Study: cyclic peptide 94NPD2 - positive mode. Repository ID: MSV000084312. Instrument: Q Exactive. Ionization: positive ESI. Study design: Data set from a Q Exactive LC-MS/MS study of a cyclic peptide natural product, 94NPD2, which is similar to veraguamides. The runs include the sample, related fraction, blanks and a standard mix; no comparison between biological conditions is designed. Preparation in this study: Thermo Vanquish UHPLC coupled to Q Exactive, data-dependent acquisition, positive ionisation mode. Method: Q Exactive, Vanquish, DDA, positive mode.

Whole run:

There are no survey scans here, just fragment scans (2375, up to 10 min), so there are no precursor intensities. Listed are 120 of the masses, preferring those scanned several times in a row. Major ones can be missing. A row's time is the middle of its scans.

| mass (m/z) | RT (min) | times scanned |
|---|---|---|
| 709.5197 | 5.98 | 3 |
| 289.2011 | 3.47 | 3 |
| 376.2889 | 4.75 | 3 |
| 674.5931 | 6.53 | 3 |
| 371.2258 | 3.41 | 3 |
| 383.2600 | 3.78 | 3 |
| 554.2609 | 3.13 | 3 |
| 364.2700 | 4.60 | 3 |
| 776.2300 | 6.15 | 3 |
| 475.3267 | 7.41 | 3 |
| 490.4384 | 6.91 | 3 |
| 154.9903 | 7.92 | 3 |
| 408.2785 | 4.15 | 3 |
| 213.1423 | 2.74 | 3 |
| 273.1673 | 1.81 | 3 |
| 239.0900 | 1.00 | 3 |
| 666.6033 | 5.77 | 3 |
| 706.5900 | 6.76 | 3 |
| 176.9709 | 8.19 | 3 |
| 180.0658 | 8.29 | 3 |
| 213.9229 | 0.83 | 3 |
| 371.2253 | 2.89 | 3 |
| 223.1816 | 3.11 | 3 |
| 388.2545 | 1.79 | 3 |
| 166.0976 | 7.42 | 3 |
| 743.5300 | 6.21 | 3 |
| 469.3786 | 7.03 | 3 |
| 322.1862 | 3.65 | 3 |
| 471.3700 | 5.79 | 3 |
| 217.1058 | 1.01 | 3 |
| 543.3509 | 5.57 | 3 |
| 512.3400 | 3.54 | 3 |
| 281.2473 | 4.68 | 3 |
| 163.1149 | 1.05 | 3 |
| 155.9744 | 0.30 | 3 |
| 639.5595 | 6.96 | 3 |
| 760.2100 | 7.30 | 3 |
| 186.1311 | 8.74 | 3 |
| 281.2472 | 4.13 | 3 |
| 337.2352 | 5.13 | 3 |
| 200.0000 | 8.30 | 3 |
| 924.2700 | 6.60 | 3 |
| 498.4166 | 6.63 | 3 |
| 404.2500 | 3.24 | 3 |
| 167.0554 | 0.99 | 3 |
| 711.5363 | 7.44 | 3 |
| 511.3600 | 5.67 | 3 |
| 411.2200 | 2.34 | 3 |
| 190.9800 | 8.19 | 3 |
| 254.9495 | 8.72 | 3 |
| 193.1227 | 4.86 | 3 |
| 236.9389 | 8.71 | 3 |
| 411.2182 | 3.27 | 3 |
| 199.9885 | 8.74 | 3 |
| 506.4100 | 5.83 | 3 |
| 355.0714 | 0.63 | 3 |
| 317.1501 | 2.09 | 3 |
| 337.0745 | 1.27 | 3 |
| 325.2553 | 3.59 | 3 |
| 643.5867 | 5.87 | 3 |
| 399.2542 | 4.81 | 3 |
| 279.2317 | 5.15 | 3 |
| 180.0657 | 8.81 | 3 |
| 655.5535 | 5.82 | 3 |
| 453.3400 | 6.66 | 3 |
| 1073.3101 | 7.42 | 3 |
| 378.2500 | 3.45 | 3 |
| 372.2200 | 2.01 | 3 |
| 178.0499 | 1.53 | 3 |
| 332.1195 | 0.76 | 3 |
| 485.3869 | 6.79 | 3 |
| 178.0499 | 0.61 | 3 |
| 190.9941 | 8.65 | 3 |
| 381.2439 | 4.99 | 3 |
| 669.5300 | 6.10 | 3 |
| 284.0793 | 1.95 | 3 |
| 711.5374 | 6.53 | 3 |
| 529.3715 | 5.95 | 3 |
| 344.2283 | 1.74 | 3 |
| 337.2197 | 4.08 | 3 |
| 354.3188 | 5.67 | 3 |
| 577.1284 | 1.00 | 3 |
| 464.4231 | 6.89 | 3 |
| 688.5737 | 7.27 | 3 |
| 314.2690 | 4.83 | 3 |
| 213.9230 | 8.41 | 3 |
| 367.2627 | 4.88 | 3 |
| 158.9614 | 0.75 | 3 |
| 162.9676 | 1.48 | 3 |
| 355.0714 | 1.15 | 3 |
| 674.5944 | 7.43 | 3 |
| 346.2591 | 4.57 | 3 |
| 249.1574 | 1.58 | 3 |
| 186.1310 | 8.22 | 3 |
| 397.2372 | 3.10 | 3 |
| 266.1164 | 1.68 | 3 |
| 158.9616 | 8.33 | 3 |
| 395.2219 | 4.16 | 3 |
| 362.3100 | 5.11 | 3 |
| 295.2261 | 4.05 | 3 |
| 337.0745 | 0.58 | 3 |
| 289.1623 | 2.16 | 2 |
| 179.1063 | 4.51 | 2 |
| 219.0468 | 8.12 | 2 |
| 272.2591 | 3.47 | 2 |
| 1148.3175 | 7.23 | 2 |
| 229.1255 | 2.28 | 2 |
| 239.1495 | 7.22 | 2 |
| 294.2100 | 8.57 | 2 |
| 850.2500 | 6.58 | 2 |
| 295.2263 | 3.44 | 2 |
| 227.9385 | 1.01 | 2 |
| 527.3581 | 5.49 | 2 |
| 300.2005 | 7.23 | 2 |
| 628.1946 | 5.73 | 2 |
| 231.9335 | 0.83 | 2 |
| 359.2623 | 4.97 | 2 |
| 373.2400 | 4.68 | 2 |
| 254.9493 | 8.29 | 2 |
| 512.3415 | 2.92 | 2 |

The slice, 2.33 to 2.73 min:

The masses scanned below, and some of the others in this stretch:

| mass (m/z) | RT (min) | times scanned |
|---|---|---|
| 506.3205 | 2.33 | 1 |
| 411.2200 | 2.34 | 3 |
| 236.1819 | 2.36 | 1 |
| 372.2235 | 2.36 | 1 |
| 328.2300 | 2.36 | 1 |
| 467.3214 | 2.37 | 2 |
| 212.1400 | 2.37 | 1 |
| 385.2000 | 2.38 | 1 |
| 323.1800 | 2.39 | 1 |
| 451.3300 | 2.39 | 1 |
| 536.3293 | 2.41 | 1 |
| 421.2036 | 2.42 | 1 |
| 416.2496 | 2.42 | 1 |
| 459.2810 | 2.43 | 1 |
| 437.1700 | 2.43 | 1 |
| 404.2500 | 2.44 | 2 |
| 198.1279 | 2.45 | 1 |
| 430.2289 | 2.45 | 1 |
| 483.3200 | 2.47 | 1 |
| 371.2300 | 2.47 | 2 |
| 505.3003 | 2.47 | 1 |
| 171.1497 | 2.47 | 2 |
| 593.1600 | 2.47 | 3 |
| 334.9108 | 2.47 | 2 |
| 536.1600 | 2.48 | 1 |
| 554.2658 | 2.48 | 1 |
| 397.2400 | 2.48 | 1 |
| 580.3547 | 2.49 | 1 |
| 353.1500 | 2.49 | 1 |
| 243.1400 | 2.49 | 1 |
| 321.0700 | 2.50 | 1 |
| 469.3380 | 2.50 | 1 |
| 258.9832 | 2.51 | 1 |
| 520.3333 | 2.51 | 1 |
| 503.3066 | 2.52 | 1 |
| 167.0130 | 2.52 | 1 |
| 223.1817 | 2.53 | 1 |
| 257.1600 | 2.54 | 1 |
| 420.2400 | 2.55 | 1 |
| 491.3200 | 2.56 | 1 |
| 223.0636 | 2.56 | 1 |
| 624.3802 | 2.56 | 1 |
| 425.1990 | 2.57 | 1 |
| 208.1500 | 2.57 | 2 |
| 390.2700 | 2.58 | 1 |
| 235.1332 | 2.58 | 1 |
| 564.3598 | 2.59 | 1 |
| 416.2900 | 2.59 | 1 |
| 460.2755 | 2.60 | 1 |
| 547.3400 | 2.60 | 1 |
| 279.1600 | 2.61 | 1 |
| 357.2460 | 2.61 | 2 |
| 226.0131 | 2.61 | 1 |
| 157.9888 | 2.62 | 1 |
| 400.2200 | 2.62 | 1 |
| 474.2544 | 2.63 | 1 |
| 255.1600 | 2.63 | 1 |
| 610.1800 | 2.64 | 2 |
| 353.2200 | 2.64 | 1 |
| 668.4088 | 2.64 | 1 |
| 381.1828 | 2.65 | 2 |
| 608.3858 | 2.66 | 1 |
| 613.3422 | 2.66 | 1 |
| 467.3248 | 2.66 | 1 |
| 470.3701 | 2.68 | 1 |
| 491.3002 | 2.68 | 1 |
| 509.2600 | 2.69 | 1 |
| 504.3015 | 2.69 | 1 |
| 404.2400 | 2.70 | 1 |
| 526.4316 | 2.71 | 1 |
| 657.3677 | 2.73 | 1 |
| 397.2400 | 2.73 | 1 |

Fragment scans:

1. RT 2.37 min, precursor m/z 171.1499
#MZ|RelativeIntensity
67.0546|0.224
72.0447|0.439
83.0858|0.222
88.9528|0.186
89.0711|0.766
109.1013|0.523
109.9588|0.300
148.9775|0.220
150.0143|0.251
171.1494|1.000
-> Tentative composition C9H19N2O+. (p = 0.58).
Fragment ions: 171.1494 = precursor | 109.1013 = C8H13+ | 89.0711 = C3H9N2O+ | 83.0858 = C6H11+ | 72.0447 = C3H6NO+ | 67.0546 = C5H7+

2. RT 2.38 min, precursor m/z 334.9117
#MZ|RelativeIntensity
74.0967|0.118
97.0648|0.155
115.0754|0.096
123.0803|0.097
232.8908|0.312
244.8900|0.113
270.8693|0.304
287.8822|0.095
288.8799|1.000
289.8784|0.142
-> Reads as inorganic or metal-containing ion. (p = 0.80)

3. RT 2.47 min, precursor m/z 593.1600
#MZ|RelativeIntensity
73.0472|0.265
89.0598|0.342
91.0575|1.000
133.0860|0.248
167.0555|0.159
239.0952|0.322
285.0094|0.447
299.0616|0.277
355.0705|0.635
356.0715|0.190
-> Reads as siloxane background ion. (p = 0.95)

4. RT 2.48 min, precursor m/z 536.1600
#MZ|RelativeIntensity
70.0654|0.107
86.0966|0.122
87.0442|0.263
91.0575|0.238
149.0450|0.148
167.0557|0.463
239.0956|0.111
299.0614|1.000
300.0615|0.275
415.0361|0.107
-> Reads as siloxane background ion. (p = 0.95)

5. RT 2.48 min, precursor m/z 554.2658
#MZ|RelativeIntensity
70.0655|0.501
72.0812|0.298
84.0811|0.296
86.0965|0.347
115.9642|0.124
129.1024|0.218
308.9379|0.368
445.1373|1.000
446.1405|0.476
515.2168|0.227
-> Small ions: 86.0965 C5H12N+, 84.0811 C5H10N+, 72.0812 C4H10N+, 70.0655 C4H8N+. Possible markers: 86.0965 (leucine or isoleucine immonium), 84.0811 (lysine or pipecolate immonium), 70.0655 (proline immonium).

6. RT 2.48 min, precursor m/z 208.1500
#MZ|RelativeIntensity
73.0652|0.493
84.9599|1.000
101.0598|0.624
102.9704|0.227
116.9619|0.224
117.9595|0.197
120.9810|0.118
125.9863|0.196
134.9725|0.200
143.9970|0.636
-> Small ions: 73.0652 C4H9O+.

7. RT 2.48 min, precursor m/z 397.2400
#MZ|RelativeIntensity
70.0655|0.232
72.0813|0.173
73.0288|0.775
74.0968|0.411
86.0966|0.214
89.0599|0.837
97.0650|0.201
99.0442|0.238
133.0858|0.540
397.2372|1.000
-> Small ions: 89.0599 C4H9O2+, 86.0966 C5H12N+, 74.0968 C4H12N+, 73.0288 C3H5O2+, 72.0813 C4H10N+, 70.0655 C4H8N+. Possible markers: 89.0599 (polyethylene glycol unit), 86.0966 (leucine or isoleucine immonium), 70.0655 (proline immonium).

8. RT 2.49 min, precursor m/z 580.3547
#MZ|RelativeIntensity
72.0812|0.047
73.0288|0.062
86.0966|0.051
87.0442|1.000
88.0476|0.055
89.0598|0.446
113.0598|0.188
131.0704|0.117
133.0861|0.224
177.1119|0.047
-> Tentative composition C24H54NO14+. (p = 0.66). Class: Organooxygen compounds.
Fragment ions: 177.1119 = C8H17O4+ | 133.0861 = C6H13O3+ | 131.0704 = C6H11O3+ | 113.0598 = C6H9O2+ | 89.0598 = C4H9O2+ | 87.0442 = C4H7O2+ | 73.0288 = C3H5O2+
Possible structures for C24H50O14 [M+NH4]+ (probability): OCCOCCOCCOCCOCCOCCOCCOCCOCCOCCOCCOCCOO, p=0.20 | OCCOCCOCCOCCOCCOCCOOCCOCCOCCOCCOCCOCCO, p=0.04 | something else, p=0.76

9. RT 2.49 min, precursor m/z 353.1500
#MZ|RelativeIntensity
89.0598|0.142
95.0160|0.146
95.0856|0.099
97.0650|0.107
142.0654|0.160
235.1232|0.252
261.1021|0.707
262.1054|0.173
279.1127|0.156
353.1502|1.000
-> Tentative composition C20H21N2O4+. (p = 0.58).
Fragment ions: 353.1502 = precursor | 279.1127 = C17H15N2O2+ | 261.1021 = C17H13N2O+ | 235.1232 = C16H15N2+ | 142.0654 = C10H8N+ | 97.0650 = C6H9O+ | 95.0856 = C7H11+

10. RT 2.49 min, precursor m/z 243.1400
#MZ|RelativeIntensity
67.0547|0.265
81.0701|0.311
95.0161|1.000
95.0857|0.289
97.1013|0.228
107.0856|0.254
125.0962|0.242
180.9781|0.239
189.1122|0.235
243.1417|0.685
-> Tentative composition C13H23O2S+. (p = 0.79).
Fragment ions: 243.1417 = precursor | 125.0962 = C8H13O+ | 107.0856 = C8H11+ | 97.1013 = C7H13+ | 95.0857 = C7H11+ | 95.0161 = C2H7O2S+ | 81.0701 = C6H9+ | 67.0547 = C5H7+

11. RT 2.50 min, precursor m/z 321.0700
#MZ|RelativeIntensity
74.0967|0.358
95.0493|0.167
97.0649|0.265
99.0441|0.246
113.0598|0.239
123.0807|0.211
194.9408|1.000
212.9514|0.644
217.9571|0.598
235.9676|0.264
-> Small ions: 74.0967 C4H12N+.

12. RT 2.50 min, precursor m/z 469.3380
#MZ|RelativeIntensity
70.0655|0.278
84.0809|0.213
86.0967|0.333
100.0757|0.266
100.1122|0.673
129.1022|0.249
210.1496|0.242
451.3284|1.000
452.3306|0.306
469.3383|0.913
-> Tentative composition C24H45N4O5+. (p = 0.75).
Fragment ions: 469.3383 = precursor | 451.3284 = C24H43N4O4+ | 210.1496 = C12H20NO2+ | 129.1022 = C6H13N2O+ | 100.1122 = C6H14N+ | 100.0757 = C5H10NO+ | 86.0967 = C5H12N+ | 84.0809 = C5H10N+ | 70.0655 = C4H8N+

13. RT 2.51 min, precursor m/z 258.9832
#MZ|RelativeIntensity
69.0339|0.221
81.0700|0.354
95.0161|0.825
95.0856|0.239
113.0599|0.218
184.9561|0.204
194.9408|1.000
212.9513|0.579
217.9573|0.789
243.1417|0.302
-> No confident match or formula.

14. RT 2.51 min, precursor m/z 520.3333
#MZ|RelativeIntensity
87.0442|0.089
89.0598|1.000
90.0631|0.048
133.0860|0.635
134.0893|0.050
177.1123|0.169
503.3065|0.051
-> [M+NH4]+ of undecaethylene glycol (C22H46O12); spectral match. OCCOCCOCCOCCOCCOCCOCCOCCOCCOCCOCCO. Belongs to Organic oxygen compounds > Organooxygen compounds.
Fragment ions: 503.3065 = C22H47O12+ | 177.1123 = C8H17O4+ | 133.0860 = C6H13O3+ | 89.0598 = C4H9O2+ | 87.0442 = C4H7O2+

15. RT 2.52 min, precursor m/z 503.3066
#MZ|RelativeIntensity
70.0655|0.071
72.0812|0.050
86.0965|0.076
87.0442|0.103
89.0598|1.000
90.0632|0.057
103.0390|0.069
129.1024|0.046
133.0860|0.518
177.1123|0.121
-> Comes out with scan 14, and together they fit one molecule, C22H46O12, as [M+NH4]+ there and [M+H]+ here. undecaethylene glycol, C22H46O12, [M+H]+, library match (level 2). SMILES OCCOCCOCCOCCOCCOCCOCCOCCOCCOCCOCCO No standard was run, so an isomer is possible. Class: Organic oxygen compounds / Organooxygen compounds.
Fragment ions: 177.1123 = C8H17O4+ | 133.0860 = C6H13O3+ | 89.0598 = C4H9O2+ | 87.0442 = C4H7O2+

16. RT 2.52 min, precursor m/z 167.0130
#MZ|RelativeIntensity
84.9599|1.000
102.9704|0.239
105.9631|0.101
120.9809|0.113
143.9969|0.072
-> Reads as inorganic or metal-containing ion. (p = 0.80)

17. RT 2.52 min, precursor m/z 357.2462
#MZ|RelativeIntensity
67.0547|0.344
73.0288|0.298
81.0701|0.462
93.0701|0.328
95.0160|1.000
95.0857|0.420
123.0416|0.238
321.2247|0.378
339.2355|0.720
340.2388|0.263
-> Neutral losses: H2O to 339.2355, 2 H2O to 321.2247. Small ions: 95.0857 C7H11+, 93.0701 C7H9+, 81.0701 C6H9+, 73.0288 C3H5O2+, 67.0547 C5H7+.

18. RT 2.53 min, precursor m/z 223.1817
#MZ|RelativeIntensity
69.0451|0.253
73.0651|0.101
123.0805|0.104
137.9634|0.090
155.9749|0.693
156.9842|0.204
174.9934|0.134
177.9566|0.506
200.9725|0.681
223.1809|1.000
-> Tentative composition C13H23N2O+. This spectrum alone may not be enough to confirm it. Some main peaks are unassigned, so the spectrum may be mixed.

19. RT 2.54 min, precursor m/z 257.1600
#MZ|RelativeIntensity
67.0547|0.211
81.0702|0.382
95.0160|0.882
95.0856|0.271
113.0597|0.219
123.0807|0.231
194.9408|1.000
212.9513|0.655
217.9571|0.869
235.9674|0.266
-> Unassigned.

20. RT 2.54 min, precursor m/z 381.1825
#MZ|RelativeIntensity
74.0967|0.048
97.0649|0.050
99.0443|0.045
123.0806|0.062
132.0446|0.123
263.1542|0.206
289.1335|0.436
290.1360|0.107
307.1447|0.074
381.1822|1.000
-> Small ions: 74.0967 C4H12N+.

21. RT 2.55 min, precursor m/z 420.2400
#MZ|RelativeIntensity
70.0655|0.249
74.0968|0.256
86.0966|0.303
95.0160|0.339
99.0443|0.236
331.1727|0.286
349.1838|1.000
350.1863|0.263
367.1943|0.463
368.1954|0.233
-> Small ions: 86.0966 C5H12N+, 74.0968 C4H12N+, 70.0655 C4H8N+. Possible markers: 86.0966 (leucine or isoleucine immonium), 70.0655 (proline immonium).

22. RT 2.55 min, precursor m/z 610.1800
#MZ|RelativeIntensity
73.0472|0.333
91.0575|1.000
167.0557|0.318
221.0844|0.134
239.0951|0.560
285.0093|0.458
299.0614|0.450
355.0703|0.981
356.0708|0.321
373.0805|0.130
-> Reads as siloxane background ion. (p = 0.95)

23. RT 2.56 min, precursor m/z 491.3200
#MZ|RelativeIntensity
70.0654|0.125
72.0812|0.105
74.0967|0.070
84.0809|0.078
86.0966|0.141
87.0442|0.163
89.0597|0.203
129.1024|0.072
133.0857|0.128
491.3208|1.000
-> Tentative composition C24H44N4NaO5+. Another ion of the same compound would help confirm this. (p = 0.71).
Fragment ions: 491.3208 = precursor | 129.1024 = C6H13N2O+ | 87.0442 = C4H7O2+ | 86.0966 = C5H12N+ | 84.0809 = C5H10N+ | 74.0967 = C4H12N+ | 72.0812 = C4H10N+ | 70.0654 = C4H8N+

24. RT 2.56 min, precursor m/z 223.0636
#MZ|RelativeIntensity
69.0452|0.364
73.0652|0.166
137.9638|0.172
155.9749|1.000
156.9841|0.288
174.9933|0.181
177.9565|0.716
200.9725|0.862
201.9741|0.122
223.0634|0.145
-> Small ions: 73.0652 C4H9O+, 69.0452 C3H5N2+.

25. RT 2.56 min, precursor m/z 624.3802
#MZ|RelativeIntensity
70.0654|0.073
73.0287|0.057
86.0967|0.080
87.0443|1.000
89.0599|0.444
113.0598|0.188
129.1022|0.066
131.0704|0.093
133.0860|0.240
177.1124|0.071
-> Small ions: 89.0599 C4H9O2+, 87.0443 C4H7O2+, 86.0967 C5H12N+, 73.0287 C3H5O2+, 70.0654 C4H8N+. Possible markers: 89.0599 (polyethylene glycol unit).

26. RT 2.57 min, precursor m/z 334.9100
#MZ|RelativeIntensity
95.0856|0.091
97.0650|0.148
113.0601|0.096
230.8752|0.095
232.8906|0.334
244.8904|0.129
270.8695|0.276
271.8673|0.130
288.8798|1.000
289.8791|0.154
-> Reads as inorganic or metal-containing ion. (p = 0.80)

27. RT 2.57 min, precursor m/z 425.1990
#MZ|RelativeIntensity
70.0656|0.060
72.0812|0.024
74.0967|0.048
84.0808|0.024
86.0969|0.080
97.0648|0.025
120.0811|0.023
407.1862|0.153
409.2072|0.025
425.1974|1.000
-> Tentative composition C23H26FN4O3+. (p = 0.60).
Fragment ions: 425.1974 = precursor | 407.1862 = C23H24FN4O2+ | 97.0648 = C6H9O+ | 86.0969 = C5H12N+ | 84.0808 = C5H10N+ | 74.0967 = C4H12N+ | 72.0812 = C4H10N+ | 70.0656 = C4H8N+

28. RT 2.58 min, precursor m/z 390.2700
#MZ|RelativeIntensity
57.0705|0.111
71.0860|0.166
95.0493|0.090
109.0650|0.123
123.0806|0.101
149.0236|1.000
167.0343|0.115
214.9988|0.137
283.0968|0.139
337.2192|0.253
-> Small ions: 71.0860 C5H11+, 57.0705 C4H9+. Ranked ion formulas (unconfirmed): C20H40NO4S+, score 0.12.

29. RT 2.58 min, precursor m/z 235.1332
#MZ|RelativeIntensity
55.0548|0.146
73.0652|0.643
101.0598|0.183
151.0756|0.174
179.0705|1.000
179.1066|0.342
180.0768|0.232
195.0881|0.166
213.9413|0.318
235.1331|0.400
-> Ion C14H19O3+, likely [M+H]+ of C14H18O3; structure open. (p = 0.75).
Fragment ions: 235.1331 = precursor | 179.1066 = C11H15O2+ | 179.0705 = C10H11O3+ | 151.0756 = C9H11O2+ | 101.0598 = C5H9O2+ | 73.0652 = C4H9O+ | 55.0548 = C4H7+

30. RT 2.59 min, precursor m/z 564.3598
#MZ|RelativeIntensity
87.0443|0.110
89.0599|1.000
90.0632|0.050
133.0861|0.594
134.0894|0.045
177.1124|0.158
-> [M+NH4]+ of dodecaethylene glycol (C24H50O13); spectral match. OCCOCCOCCOCCOCCOCCOCCOCCOCCOCCOCCOCCO. Compound class: Organic oxygen compounds / Organooxygen compounds.
Fragment ions: 177.1124 = C8H17O4+ | 133.0861 = C6H13O3+ | 89.0599 = C4H9O2+ | 87.0443 = C4H7O2+

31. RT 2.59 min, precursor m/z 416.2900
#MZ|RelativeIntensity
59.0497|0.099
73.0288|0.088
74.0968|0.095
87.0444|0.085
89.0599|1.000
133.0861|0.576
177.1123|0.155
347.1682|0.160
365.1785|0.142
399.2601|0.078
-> Small ions: 89.0599 C4H9O2+, 87.0444 C4H7O2+, 74.0968 C4H12N+, 73.0288 C3H5O2+, 59.0497 C3H7O+. Possible markers: 89.0599 (polyethylene glycol unit).

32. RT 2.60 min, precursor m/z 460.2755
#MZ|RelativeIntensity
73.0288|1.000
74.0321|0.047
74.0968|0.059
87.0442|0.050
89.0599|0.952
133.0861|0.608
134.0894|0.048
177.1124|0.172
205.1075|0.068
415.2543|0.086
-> Ion C19H42NO11+, likely [M+NH4]+ of C19H38O11; structure open. (p = 0.96). Class: Carboxylic acids and derivatives.
Fragment ions: 415.2543 = C18H39O10+ | 205.1075 = C9H17O5+ | 177.1124 = C8H17O4+ | 133.0861 = C6H13O3+ | 89.0599 = C4H9O2+ | 87.0442 = C4H7O2+ | 73.0288 = C3H5O2+
Possible structures for C19H38O11 [M+NH4]+ (probability): O=COCCOCCOCCOCCOCCOCCOCCOCCOCCO (in silico), p=0.21 | something else, p=0.79

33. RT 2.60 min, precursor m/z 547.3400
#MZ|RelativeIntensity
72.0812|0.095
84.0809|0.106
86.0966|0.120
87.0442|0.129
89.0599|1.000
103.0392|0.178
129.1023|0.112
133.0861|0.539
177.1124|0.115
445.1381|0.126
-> Small ions: 103.0392 C4H7O3+, 89.0599 C4H9O2+, 87.0442 C4H7O2+, 86.0966 C5H12N+, 84.0809 C5H10N+, 72.0812 C4H10N+. Possible markers: 89.0599 (polyethylene glycol unit). Ranked ion formulas (unconfirmed): C30H47N2O7+, score 0.17.

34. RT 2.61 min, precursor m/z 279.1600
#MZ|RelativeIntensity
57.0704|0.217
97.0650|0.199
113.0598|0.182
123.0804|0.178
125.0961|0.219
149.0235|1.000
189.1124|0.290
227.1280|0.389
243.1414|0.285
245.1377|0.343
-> Ion C16H23O4+, likely [M+H]+ of C16H22O4; structure open. (p = 1.00). Class: Benzene and substituted derivatives.
Fragment ions: 227.1280 = C12H19O4+ | 189.1124 = C9H17O4+ | 149.0235 = C8H5O3+ | 125.0961 = C8H13O+ | 123.0804 = C8H11O+ | 113.0598 = C6H9O2+ | 97.0650 = C6H9O+ | 57.0704 = C4H9+
Possible structures for C16H22O4 [M+H]+ (probability): Dibutyl phthalate, CCCCOC(=O)c1ccccc1C(=O)OCCCC, p=0.27 | Diisobutyl phthalate, CC(C)COC(=O)c1ccccc1C(=O)OCC(C)C, p=0.08 | something else, p=0.65

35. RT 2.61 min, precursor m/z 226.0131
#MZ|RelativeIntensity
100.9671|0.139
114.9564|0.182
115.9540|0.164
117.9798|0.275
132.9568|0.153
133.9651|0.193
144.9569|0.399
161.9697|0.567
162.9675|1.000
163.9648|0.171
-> Reads as inorganic or metal-containing ion. (p = 0.80)

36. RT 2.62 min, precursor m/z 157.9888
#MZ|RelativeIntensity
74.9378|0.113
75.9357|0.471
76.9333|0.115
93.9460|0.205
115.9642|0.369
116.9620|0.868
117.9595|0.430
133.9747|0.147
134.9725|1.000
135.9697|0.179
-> Reads as inorganic or metal-containing ion. (p = 0.80)

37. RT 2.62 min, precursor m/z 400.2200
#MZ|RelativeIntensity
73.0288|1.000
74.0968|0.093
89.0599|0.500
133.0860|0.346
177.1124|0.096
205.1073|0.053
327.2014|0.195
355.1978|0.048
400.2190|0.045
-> Tentative composition C16H34NO10+. (p = 0.65).
Fragment ions: 400.2190 = precursor | 355.1978 = C15H31O9+ | 327.2014 = C14H31O8+ | 205.1073 = C9H17O5+ | 177.1124 = C8H17O4+ | 133.0860 = C6H13O3+ | 89.0599 = C4H9O2+ | 73.0288 = C3H5O2+
Possible structures for C16H30O10 [M+NH4]+ (probability): O=C(O)CCOCCOCCOCCOCCOCCOCCC(=O)O, p=0.38 | O=COCCOCCOCCOCCOCCOCCOCCOC=O (in silico), p=0.03 | something else, p=0.59

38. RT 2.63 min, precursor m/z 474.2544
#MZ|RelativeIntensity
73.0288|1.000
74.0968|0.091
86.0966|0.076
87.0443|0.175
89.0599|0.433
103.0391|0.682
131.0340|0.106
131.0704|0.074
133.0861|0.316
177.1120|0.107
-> Ion C19H40NO12+, likely [M+NH4]+ of C19H36O12; structure open. (p = 0.88). Class: Carboxylic acids and derivatives.
Fragment ions: 177.1120 = C8H17O4+ | 133.0861 = C6H13O3+ | 131.0704 = C6H11O3+ | 131.0340 = C5H7O4+ | 103.0391 = C4H7O3+ | 89.0599 = C4H9O2+ | 87.0443 = C4H7O2+ | 73.0288 = C3H5O2+
Possible structures for C19H36O12 [M+NH4]+ (probability): O=COCCOCCOCCOCCOCCOCCOCCOCCOCC(=O)O (in silico), p=0.16 | something else, p=0.84

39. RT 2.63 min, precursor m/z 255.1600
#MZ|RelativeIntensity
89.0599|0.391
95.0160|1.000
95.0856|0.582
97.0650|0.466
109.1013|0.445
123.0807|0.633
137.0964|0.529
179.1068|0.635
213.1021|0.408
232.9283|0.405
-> Ion C14H23O4+, likely [M+H]+ of C14H22O4; structure open. (p = 0.84).
Fragment ions: 179.1068 = C11H15O2+ | 137.0964 = C9H13O+ | 123.0807 = C8H11O+ | 109.1013 = C8H13+ | 97.0650 = C6H9O+ | 95.0856 = C7H11+

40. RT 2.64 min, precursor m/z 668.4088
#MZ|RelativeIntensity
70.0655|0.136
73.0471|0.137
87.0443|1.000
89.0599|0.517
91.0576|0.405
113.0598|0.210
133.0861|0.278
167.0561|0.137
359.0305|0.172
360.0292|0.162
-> Small ions: 89.0599 C4H9O2+, 87.0443 C4H7O2+, 70.0655 C4H8N+. Possible markers: 89.0599 (polyethylene glycol unit).

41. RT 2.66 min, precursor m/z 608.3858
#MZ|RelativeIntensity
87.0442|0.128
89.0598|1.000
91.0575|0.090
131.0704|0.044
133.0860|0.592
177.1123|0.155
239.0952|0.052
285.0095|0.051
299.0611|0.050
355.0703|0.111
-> Level 3: C26H54O14 | [M+NH4]+ | HO-PEG13-OH or isomer | OCCOCCOCCOCCOCCOCCOCCOCCOCCOCCOCCOCCOCCO.
Fragment ions: 177.1123 = C8H17O4+ | 133.0860 = C6H13O3+ | 89.0598 = C4H9O2+ | 87.0442 = C4H7O2+

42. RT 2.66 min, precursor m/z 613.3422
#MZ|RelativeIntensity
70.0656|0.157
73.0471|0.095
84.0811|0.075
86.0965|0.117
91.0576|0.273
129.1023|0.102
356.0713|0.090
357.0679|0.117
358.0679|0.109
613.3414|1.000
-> Appears at about the same time as scan 41, and the two masses fit one molecule, C26H54O14, as [M+NH4]+ there and [M+Na]+ here. Without that clue: Small ions: 86.0965 C5H12N+, 84.0811 C5H10N+, 70.0656 C4H8N+. Possible markers: 86.0965 (leucine or isoleucine immonium), 84.0811 (lysine or pipecolate immonium), 70.0656 (proline immonium).

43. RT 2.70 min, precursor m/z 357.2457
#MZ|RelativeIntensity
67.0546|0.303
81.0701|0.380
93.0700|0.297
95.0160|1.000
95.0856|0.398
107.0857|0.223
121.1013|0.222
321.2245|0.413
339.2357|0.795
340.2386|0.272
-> Neutral losses: H2O to 339.2357, 2 H2O to 321.2245. Ranked ion formulas (unconfirmed): C20H37O3S+, score 0.70. If C20H37O3S+: fragment formulas: 339.2357 C20H35O2S+, 321.2245 C20H33OS+, 121.1013 C9H13+, 107.0857 C8H11+, 95.0856 C7H11+, 95.0160 C2H7O2S+, 93.0700 C7H9+, 81.0701 C6H9+, 67.0546 C5H7+.

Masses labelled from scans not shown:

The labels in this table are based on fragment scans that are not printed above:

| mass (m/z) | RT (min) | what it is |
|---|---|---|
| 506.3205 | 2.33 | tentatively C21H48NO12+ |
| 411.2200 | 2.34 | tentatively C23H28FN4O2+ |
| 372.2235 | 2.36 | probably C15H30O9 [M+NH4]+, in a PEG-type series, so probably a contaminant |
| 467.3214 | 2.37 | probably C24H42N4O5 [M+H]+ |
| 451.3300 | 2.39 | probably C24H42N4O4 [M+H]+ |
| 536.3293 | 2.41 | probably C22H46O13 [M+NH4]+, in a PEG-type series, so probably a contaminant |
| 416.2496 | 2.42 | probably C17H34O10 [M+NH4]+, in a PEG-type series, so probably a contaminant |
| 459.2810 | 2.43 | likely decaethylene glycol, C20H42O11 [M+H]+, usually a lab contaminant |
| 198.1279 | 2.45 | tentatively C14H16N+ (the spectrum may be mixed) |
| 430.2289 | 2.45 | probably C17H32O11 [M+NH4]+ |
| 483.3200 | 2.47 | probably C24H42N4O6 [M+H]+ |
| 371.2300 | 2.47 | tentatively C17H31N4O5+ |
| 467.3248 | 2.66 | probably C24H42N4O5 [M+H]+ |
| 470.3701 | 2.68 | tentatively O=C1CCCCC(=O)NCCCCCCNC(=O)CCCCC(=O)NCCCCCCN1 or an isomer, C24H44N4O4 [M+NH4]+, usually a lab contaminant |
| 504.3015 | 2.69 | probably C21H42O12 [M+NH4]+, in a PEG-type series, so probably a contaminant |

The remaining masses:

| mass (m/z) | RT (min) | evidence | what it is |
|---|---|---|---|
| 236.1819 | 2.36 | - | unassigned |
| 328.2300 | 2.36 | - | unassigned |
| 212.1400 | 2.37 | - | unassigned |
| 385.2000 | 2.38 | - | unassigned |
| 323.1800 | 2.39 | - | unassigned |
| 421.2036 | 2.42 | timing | probably [M+Na]+ of the molecule that gives 416.2496 (C17H34O10), in a PEG-type series, so probably a contaminant |
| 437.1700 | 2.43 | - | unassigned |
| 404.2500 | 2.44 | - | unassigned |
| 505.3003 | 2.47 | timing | probably [M+Na]+ of the molecule that gives 483.3200 (C24H42N4O6) |
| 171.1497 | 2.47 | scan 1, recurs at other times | tentatively C9H19N2O+ (perhaps background, or a peak's tail) |
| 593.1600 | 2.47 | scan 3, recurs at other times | probably a siloxane background ion (perhaps background, or a peak's tail) |
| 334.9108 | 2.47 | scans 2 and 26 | probably an inorganic or metal-containing ion |
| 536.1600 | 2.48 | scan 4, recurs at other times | probably a siloxane background ion (perhaps background, or a peak's tail) |
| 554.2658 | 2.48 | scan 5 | unassigned |
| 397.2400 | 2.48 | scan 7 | unassigned |
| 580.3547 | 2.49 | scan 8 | tentatively C24H54NO14+, in a PEG-type series, so probably a contaminant |
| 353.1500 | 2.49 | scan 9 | tentatively C20H21N2O4+ |
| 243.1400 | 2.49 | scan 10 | tentatively C13H23O2S+ |
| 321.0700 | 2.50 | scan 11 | unassigned |
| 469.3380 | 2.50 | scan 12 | tentatively C24H45N4O5+ |
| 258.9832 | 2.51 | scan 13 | unassigned |
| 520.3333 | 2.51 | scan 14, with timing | probably [M+NH4]+ of the molecule that gives 503.3066 (putatively undecaethylene glycol), usually a lab contaminant |
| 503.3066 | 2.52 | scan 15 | putatively undecaethylene glycol, C22H46O12 [M+H]+, usually a lab contaminant |
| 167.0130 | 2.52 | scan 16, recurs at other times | probably an inorganic or metal-containing ion (perhaps background, or a peak's tail) |
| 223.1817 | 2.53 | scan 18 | tentatively C13H23N2O+ (the spectrum may be mixed) |
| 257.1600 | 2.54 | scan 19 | unassigned |
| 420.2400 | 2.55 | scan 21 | unassigned |
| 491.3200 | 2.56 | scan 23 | tentatively C24H44N4NaO5+ |
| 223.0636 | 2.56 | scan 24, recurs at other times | unassigned (perhaps background, or a peak's tail) |
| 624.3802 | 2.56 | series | probably an ethoxylated polymer, in a series with steps of C2H4O |
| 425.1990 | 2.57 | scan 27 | tentatively C23H26FN4O3+ |
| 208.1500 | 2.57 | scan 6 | unassigned |
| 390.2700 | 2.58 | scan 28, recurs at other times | unassigned (perhaps background, or a peak's tail) |
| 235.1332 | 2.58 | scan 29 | probably C14H18O3 [M+H]+ |
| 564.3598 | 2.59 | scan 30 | putatively dodecaethylene glycol, C24H50O13 [M+NH4]+, usually a lab contaminant |
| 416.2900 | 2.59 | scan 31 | unassigned |
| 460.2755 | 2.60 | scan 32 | probably C19H38O11 [M+NH4]+, in a PEG-type series, so probably a contaminant |
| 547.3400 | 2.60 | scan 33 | unassigned |
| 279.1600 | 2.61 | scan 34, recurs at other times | probably C16H22O4 [M+H]+ (perhaps background, or a peak's tail) |
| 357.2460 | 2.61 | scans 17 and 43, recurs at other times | unassigned (perhaps background, or a peak's tail) |
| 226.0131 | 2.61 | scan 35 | probably an inorganic or metal-containing ion |
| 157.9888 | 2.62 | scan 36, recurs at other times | probably an inorganic or metal-containing ion (perhaps background, or a peak's tail) |
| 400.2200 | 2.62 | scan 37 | tentatively C16H34NO10+ |
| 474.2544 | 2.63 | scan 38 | probably C19H36O12 [M+NH4]+ |
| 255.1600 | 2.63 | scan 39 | probably C14H22O4 [M+H]+ |
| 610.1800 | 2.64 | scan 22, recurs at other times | probably a siloxane background ion (perhaps background, or a peak's tail) |
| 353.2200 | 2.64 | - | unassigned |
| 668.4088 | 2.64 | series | probably an ethoxylated polymer, in a series with steps of C2H4O |
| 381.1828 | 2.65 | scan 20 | unassigned |
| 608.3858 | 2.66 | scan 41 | tentatively HO-PEG13-OH or an isomer, C26H54O14 [M+NH4]+, usually a lab contaminant |
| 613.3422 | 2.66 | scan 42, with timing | probably [M+Na]+ of the molecule that gives 608.3858 (tentatively HO-PEG13-OH or an isomer), usually a lab contaminant |
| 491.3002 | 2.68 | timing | probably [M+K]+ of the molecule that gives 470.3701 (tentatively O=C1CCCCC(=O)NCCCCCCNC(=O)CCCCC(=O)NCCCCCCN1 or an isomer), usually a lab contaminant |
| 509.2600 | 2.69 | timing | probably [M+Na]+ of the molecule that gives 504.3015 (C21H42O12), in a PEG-type series, so probably a contaminant |
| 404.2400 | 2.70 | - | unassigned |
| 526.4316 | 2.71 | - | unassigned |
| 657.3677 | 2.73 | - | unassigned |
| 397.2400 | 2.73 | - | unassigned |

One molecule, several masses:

- At 2.42 min, 2 masses probably come from one molecule, C17H34O10, in a PEG-type series, so probably a contaminant: 416.2496 [M+NH4]+ and 421.2036 [M+Na]+.
- At 2.47 min, 2 masses probably come from one molecule, C24H42N4O6: 483.3200 [M+H]+ and 505.3003 [M+Na]+.
- At 2.52 min, 2 masses probably come from one molecule, putatively undecaethylene glycol (C22H46O12), usually a lab contaminant: 503.3066 [M+H]+ and 520.3333 [M+NH4]+.
- At 2.66 min, 2 masses probably come from one molecule, tentatively HO-PEG13-OH or an isomer (C26H54O14), usually a lab contaminant: 608.3858 [M+NH4]+ and 613.3422 [M+Na]+.
- At 2.68 min, 2 masses probably come from one molecule, tentatively O=C1CCCCC(=O)NCCCCCCNC(=O)CCCCC(=O)NCCCCCCN1 or an isomer (C24H44N4O4), usually a lab contaminant: 470.3701 [M+NH4]+ and 491.3002 [M+K]+.
- At 2.69 min, 2 masses probably come from one molecule, C21H42O12, in a PEG-type series, so probably a contaminant: 504.3015 [M+NH4]+ and 509.2600 [M+Na]+.